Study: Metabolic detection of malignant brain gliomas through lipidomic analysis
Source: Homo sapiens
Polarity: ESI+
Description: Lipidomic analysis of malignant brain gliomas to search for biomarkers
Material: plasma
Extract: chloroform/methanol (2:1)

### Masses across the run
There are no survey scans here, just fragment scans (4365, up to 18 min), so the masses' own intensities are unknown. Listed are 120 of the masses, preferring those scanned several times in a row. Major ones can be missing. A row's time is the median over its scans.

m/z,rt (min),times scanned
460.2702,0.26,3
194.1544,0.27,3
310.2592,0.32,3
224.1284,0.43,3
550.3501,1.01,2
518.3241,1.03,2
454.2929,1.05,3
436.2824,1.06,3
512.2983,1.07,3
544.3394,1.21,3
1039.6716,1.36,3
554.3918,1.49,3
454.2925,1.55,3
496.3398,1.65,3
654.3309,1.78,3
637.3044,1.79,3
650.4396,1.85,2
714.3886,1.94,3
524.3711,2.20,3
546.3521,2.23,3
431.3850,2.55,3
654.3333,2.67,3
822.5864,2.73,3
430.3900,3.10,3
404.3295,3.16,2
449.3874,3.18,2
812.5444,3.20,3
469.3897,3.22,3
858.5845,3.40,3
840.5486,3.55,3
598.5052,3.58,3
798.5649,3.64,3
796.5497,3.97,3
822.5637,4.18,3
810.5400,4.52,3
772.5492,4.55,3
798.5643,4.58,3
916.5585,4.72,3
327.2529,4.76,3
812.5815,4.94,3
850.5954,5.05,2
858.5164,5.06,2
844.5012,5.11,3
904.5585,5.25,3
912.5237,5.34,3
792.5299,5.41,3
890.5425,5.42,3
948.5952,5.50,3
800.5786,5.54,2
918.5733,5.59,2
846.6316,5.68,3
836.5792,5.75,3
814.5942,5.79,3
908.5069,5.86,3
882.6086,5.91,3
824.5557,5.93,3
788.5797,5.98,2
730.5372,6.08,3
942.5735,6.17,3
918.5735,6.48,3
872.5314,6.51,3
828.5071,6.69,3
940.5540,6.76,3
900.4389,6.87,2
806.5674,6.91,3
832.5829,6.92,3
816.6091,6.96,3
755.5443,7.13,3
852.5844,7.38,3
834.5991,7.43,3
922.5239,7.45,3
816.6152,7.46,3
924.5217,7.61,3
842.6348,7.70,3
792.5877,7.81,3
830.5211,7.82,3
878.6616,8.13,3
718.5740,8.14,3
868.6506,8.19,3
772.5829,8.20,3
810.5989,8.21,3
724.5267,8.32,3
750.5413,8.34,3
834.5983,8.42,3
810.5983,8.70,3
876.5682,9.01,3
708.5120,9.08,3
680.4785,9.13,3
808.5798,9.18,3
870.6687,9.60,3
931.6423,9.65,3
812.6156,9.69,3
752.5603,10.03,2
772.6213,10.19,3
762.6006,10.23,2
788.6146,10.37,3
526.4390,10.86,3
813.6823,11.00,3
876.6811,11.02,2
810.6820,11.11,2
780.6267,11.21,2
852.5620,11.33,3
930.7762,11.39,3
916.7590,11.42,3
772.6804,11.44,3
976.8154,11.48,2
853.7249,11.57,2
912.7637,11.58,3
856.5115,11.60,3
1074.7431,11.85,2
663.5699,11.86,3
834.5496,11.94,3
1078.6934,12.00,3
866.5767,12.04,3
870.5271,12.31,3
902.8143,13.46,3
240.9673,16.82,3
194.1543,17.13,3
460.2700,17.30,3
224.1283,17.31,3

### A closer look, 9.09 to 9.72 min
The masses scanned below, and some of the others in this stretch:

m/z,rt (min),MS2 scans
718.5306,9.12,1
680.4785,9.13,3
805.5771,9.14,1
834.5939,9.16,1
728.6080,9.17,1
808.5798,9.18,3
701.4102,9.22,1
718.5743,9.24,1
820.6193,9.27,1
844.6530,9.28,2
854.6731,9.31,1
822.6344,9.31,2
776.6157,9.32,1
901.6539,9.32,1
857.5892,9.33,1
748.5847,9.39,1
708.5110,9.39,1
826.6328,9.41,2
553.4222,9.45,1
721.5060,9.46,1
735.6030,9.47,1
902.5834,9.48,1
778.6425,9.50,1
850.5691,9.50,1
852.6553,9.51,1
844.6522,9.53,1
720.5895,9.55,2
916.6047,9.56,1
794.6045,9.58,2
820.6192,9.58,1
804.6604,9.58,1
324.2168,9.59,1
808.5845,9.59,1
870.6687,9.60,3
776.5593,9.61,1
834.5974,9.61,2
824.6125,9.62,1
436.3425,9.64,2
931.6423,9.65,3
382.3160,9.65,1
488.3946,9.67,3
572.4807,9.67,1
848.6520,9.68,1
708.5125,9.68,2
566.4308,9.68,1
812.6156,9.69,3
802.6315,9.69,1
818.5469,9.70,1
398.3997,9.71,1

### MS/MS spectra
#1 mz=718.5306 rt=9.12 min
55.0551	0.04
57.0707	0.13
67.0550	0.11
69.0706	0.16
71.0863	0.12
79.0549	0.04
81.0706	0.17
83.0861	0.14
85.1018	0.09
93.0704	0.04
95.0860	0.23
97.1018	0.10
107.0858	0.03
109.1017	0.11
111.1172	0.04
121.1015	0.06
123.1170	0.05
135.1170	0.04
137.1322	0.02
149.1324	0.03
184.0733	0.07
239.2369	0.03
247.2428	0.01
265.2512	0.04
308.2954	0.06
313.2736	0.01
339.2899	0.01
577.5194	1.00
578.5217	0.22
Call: Composition C39H77NO8P+; not identified further. Confidence 1.00. Likely class: Glycerophospholipids.
Peak assignments:
577.5194 C37H69O4+
308.2954 C20H38NO+
135.1170 C10H15+
123.1170 C9H15+
121.1015 C9H13+
111.1172 C8H15+
109.1017 C8H13+
97.1018 C7H13+
95.0860 C7H11+
93.0704 C7H9+
85.1018 C6H13+
83.0861 C6H11+
81.0706 C6H9+
71.0863 C5H11+
69.0706 C5H9+
67.0550 C5H7+
57.0707 C4H9+
55.0551 C4H7+

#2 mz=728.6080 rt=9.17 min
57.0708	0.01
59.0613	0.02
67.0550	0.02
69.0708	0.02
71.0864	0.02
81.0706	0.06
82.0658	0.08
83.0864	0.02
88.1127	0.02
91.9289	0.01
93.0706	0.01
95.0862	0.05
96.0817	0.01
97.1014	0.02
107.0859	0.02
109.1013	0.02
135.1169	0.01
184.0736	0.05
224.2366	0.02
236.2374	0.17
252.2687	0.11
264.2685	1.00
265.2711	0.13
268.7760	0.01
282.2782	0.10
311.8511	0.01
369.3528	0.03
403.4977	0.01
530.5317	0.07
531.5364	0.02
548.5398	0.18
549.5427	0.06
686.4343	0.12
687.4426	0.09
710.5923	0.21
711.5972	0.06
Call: Ion C42H82NO8+, likely [M+H]+ of C42H81NO8; structure open. Confidence 0.99. Likely class: Sphingolipids.
Peak assignments:
710.5923 C42H80NO7+ (loss of H2O)
548.5398 C36H70NO2+
530.5317 C36H68NO+
282.2782 C18H36NO+
264.2685 C18H34N+
252.2687 C17H34N+
236.2374 C16H30N+
95.0862 C7H11+
82.0658 C5H8N+
81.0706 C6H9+

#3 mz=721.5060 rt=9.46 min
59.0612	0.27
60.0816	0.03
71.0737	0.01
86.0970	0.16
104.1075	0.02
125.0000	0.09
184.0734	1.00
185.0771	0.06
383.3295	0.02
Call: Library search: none. No formula scored well. Low-mass fragments fit 86.0970 C5H12N+, 59.0612 C2H7N2+.

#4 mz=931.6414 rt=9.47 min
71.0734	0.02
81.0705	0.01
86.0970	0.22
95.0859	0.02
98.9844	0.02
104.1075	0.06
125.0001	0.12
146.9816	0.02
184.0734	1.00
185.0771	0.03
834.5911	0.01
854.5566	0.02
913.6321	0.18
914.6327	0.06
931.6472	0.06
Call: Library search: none. No formula scored well. Losses from the precursor: H2O to 913.6321. Low-mass fragments fit 104.1075 C5H14NO+, 86.0970 C5H12N+.

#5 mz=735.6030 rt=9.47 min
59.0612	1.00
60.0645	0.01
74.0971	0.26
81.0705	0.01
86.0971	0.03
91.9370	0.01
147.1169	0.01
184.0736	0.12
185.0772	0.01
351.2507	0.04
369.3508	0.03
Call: Tentatively the lipid PC O-32:1 (C40H80NO7P, [M+NH4]+). Another ion of the same compound would help confirm this. Confidence 0.62.
Peak assignments:
74.0971 C4H12N+
59.0612 C2H7N2+

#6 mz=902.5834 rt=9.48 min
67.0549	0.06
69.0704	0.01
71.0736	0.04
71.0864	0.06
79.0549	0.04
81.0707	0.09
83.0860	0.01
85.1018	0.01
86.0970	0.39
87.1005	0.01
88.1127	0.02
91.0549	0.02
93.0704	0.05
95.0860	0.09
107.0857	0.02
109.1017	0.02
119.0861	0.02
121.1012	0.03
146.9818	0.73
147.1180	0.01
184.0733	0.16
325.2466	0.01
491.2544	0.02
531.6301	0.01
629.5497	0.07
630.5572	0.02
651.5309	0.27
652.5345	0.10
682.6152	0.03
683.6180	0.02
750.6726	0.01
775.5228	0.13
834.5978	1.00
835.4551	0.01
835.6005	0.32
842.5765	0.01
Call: Best ion formula, uncertain: C49H86NNaO10P+. Another ion of the same compound would help confirm this. Confidence 0.68.
Peak assignments:
146.9818 C2H5NaO4P+
95.0860 C7H11+
93.0704 C7H9+
86.0970 C5H12N+
81.0707 C6H9+
79.0549 C6H7+
71.0864 C5H11+
67.0549 C5H7+

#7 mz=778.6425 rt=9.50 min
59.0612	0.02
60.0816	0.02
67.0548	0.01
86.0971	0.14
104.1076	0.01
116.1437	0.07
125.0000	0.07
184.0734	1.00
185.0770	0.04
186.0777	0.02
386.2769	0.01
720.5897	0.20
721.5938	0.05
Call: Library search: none. No formula scored well. Low-mass fragments fit 116.1437 C7H18N+, 86.0971 C5H12N+.

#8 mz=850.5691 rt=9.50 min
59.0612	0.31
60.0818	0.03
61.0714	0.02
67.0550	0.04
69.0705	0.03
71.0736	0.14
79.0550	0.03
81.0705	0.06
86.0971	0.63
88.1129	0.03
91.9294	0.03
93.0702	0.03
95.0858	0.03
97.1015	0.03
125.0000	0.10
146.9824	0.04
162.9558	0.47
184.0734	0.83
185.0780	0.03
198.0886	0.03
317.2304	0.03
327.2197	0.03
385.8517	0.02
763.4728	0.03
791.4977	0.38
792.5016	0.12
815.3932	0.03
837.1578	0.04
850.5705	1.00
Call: Likely the lipid PC 38:3 (C46H86NO8P, [M+K]+). Another ion of the same compound would help confirm this. Confidence 0.77.
Peak assignments:
850.5705 C46H86KNO8P+ (precursor)
791.4977 C43H77KO8P+ (loss of C3H9N)
162.9558 C2H5KO4P+
88.1129 C5H14N+
86.0971 C5H12N+
81.0705 C6H9+
67.0550 C5H7+

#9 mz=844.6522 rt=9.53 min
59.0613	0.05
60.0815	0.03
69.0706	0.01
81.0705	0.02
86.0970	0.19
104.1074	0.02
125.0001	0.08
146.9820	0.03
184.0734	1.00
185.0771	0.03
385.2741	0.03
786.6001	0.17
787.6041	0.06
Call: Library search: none. No formula scored well. Low-mass fragments fit 86.0970 C5H12N+, 59.0613 C2H7N2+.

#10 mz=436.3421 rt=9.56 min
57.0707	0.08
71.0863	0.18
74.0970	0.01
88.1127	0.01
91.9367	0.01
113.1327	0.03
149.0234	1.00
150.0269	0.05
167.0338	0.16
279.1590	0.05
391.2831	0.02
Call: Ion C26H46NO4+, likely [M+NH4]+ of C26H42O4; structure open. Confidence 0.93. Likely class: Benzene and substituted derivatives.
Candidates for C26H42O4 [M+NH4]+, with the chance of each:
Dinonyl phthalate, CCCCCCCCCOC(=O)c1ccccc1C(=O)OCCCCCCCCC (0.11)
Octyl decyl phthalate, CCCCCCCCCCOC(=O)c1ccccc1C(=O)OCCCCCCCC (0.05)
1-O-heptyl 2-O-undecyl benzene-1,2-dicarboxylate, CCCCCCCCCCCOC(=O)c1ccccc1C(=O)OCCCCCCC (0.04)
bis(2-ethylheptyl) benzene-1,2-dicarboxylate, CCCCCC(CC)COC(=O)c1ccccc1C(=O)OCC(CC)CCCCC (0.03)
other (0.77)
Peak assignments:
279.1590 C16H23O4+
167.0338 C8H7O4+
149.0234 C8H5O3+
71.0863 C5H11+
57.0707 C4H9+

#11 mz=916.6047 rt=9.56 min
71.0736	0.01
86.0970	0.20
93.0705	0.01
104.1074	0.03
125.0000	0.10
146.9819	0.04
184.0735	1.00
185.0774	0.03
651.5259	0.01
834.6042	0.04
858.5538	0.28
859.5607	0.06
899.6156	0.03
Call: Best ion formula, uncertain: C52H87NO10P+. Confidence 0.65.
Peak assignments:
125.0000 C2H6O4P+
86.0970 C5H12N+

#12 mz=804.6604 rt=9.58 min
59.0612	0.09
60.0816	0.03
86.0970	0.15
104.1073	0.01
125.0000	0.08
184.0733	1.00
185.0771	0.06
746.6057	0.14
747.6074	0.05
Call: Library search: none. No formula scored well. Low-mass fragments fit 86.0970 C5H12N+, 59.0612 C2H7N2+.

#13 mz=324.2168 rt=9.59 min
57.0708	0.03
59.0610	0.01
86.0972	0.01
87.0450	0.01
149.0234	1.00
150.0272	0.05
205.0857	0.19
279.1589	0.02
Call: [M+NH4]+ of C18H26O4; a weak lead is 2-O-(3-methylbutyl) 1-O-pentyl benzene-1,2-dicarboxylate, CCCCCOC(=O)c1ccccc1C(=O)OCCC(C)C or something close to it. Confidence 0.51. Likely class: Benzene and substituted derivatives.
Peak assignments:
149.0234 C8H5O3+

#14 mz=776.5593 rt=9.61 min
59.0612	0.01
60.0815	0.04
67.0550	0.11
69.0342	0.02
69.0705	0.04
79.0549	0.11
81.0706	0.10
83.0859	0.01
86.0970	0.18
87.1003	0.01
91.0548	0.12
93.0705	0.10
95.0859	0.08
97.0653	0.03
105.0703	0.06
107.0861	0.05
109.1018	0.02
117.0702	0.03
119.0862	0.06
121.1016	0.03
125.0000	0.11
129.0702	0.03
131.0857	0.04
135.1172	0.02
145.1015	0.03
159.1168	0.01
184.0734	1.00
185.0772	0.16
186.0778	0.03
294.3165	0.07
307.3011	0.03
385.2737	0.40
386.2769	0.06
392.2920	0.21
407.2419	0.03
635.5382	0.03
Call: Best ion formula, uncertain: C45H79NO7P+. Confidence 0.85. Likely class: Glycerophospholipids.
Peak assignments:
392.2920 C20H43NO4P+
294.3165 C20H40N+
131.0857 C10H11+
125.0000 C2H6O4P+
119.0862 C9H11+
107.0861 C8H11+
105.0703 C8H9+
95.0859 C7H11+
93.0705 C7H9+
91.0548 C7H7+
86.0970 C5H12N+
81.0706 C6H9+
79.0549 C6H7+
67.0550 C5H7+

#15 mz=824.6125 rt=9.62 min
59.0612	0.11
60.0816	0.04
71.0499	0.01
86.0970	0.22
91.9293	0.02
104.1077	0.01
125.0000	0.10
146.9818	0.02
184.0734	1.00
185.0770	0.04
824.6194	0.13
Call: Ion C47H87NO8P+, likely [M+H]+ of C47H86NO8P; structure open. Confidence 0.98. Likely class: Glycerophospholipids.
Peak assignments:
824.6194 C47H87NO8P+ (precursor)
125.0000 C2H6O4P+
86.0970 C5H12N+

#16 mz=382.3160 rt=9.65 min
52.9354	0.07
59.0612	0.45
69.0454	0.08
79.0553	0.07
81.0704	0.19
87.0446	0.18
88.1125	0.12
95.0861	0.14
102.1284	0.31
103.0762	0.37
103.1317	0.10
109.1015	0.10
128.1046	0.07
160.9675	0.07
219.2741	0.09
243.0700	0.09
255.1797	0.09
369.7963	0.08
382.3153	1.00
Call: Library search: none. Formula candidates: C20H40N5O2+, score 0.08. Low-mass fragments fit 109.1015 C8H13+, 102.1284 C6H16N+, 95.0861 C7H11+, 88.1125 C5H14N+, 87.0446 C4H7O2+, 81.0704 C6H9+, 79.0553 C6H7+, 69.0454 C3H5N2+, 59.0612 C2H7N2+.

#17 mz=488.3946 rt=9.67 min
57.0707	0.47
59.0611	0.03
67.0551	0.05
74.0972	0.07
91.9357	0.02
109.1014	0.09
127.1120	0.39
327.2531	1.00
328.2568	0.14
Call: Best ion formula, uncertain: C27H54NO6+.
Peak assignments:
327.2531 C19H35O4+
127.1120 C8H15O+
109.1014 C8H13+
67.0551 C5H7+
57.0707 C4H9+

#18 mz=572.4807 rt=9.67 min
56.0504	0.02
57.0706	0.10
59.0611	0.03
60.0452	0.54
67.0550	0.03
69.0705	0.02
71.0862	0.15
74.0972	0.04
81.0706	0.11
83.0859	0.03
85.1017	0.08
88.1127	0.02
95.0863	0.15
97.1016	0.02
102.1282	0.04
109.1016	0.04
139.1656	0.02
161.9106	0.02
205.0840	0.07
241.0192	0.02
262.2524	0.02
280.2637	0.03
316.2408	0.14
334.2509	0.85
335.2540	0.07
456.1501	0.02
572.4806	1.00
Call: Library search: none. Formula candidates: C33H67NO4P+, score 0.18. Low-mass fragments fit 102.1282 C6H16N+, 95.0863 C7H11+, 85.1017 C6H13+, 81.0706 C6H9+, 71.0862 C5H11+, 60.0452 C2H6NO+, 57.0706 C4H9+.

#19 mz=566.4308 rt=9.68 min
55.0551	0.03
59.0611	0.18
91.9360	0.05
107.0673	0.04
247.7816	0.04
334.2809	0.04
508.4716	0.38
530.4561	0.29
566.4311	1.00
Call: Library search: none. No formula scored well. Losses from the precursor: HCl to 530.4561. Low-mass fragments fit 59.0611 C2H7N2+, 55.0551 C4H7+.

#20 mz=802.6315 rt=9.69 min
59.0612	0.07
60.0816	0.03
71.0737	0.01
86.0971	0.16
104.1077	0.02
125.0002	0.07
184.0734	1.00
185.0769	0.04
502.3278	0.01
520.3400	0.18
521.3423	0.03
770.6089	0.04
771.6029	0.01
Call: [M+H]+ of PC 37:1, C45H88NO8P (rule-based lipid annotation).
Peak assignments:
520.3400 C26H51NO7P+
125.0002 C2H6O4P+
86.0971 C5H12N+

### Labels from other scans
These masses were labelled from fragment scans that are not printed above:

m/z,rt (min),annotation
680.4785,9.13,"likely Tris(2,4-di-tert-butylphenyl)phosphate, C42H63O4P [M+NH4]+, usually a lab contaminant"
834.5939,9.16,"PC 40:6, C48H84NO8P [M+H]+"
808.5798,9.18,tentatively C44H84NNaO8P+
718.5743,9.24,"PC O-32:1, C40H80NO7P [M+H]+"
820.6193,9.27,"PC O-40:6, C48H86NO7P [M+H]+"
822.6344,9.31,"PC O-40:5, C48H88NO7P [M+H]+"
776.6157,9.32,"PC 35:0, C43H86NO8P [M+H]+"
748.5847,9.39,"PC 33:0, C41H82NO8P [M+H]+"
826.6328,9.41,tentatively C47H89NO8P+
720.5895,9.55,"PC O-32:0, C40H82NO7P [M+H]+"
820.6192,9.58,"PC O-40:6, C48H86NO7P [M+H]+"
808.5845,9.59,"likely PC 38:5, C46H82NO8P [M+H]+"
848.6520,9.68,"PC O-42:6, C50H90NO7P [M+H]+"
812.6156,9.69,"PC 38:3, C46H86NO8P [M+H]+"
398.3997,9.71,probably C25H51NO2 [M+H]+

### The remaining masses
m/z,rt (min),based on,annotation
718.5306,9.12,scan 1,C39H77NO8P+
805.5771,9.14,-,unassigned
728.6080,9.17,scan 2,probably C42H81NO8 [M+H]+
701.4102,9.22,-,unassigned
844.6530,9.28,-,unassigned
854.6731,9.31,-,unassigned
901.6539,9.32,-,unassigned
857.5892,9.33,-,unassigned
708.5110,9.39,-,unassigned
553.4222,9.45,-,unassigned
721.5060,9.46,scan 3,unassigned
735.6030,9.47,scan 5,"tentatively PC O-32:1, C40H80NO7P [M+NH4]+"
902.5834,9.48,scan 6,tentatively C49H86NNaO10P+
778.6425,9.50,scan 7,unassigned
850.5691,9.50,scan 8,"likely PC 38:3, C46H86NO8P [M+K]+"
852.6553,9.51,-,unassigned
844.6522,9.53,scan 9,unassigned
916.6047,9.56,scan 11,tentatively C52H87NO10P+
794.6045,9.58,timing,probably [M+H-H2O]+ of the molecule that gives 850.5691 (likely PC 38:3)
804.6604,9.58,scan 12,unassigned
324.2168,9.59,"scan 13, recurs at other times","tentatively 2-O-(3-methylbutyl) 1-O-pentyl benzene-1,2-dicarboxylate or an isomer, C18H26O4 [M+NH4]+, usually a lab contaminant (perhaps background, or a peak's tail)"
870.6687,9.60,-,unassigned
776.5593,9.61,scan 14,tentatively C45H79NO7P+
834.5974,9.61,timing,probably [M+Na]+ of the molecule that gives 812.6156 (PC 38:3)
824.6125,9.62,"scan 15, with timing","probably C47H86NO8P [M+H]+, though it may just be [M+Na]+ of the molecule that gives 802.6315 (PC 37:1)"
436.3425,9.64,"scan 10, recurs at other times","probably C26H42O4 [M+NH4]+ (perhaps background, or a peak's tail)"
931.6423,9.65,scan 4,unassigned
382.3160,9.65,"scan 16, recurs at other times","unassigned (perhaps background, or a peak's tail)"
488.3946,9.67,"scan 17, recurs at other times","tentatively C27H54NO6+ (perhaps background, or a peak's tail)"
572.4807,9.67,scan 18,unassigned
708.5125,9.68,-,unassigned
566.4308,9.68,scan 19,unassigned
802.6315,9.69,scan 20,"PC 37:1, C45H88NO8P [M+H]+"
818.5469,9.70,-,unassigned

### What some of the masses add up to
- At 9.50 min, 2 masses probably come from one molecule, likely PC 38:3 (C46H86NO8P): 850.5691 [M+K]+ and 794.6045 [M+H-H2O]+.
- At 9.69 min, 2 masses probably come from one molecule, PC 38:3 (C46H86NO8P): 812.6156 [M+H]+ and 834.5974 [M+Na]+.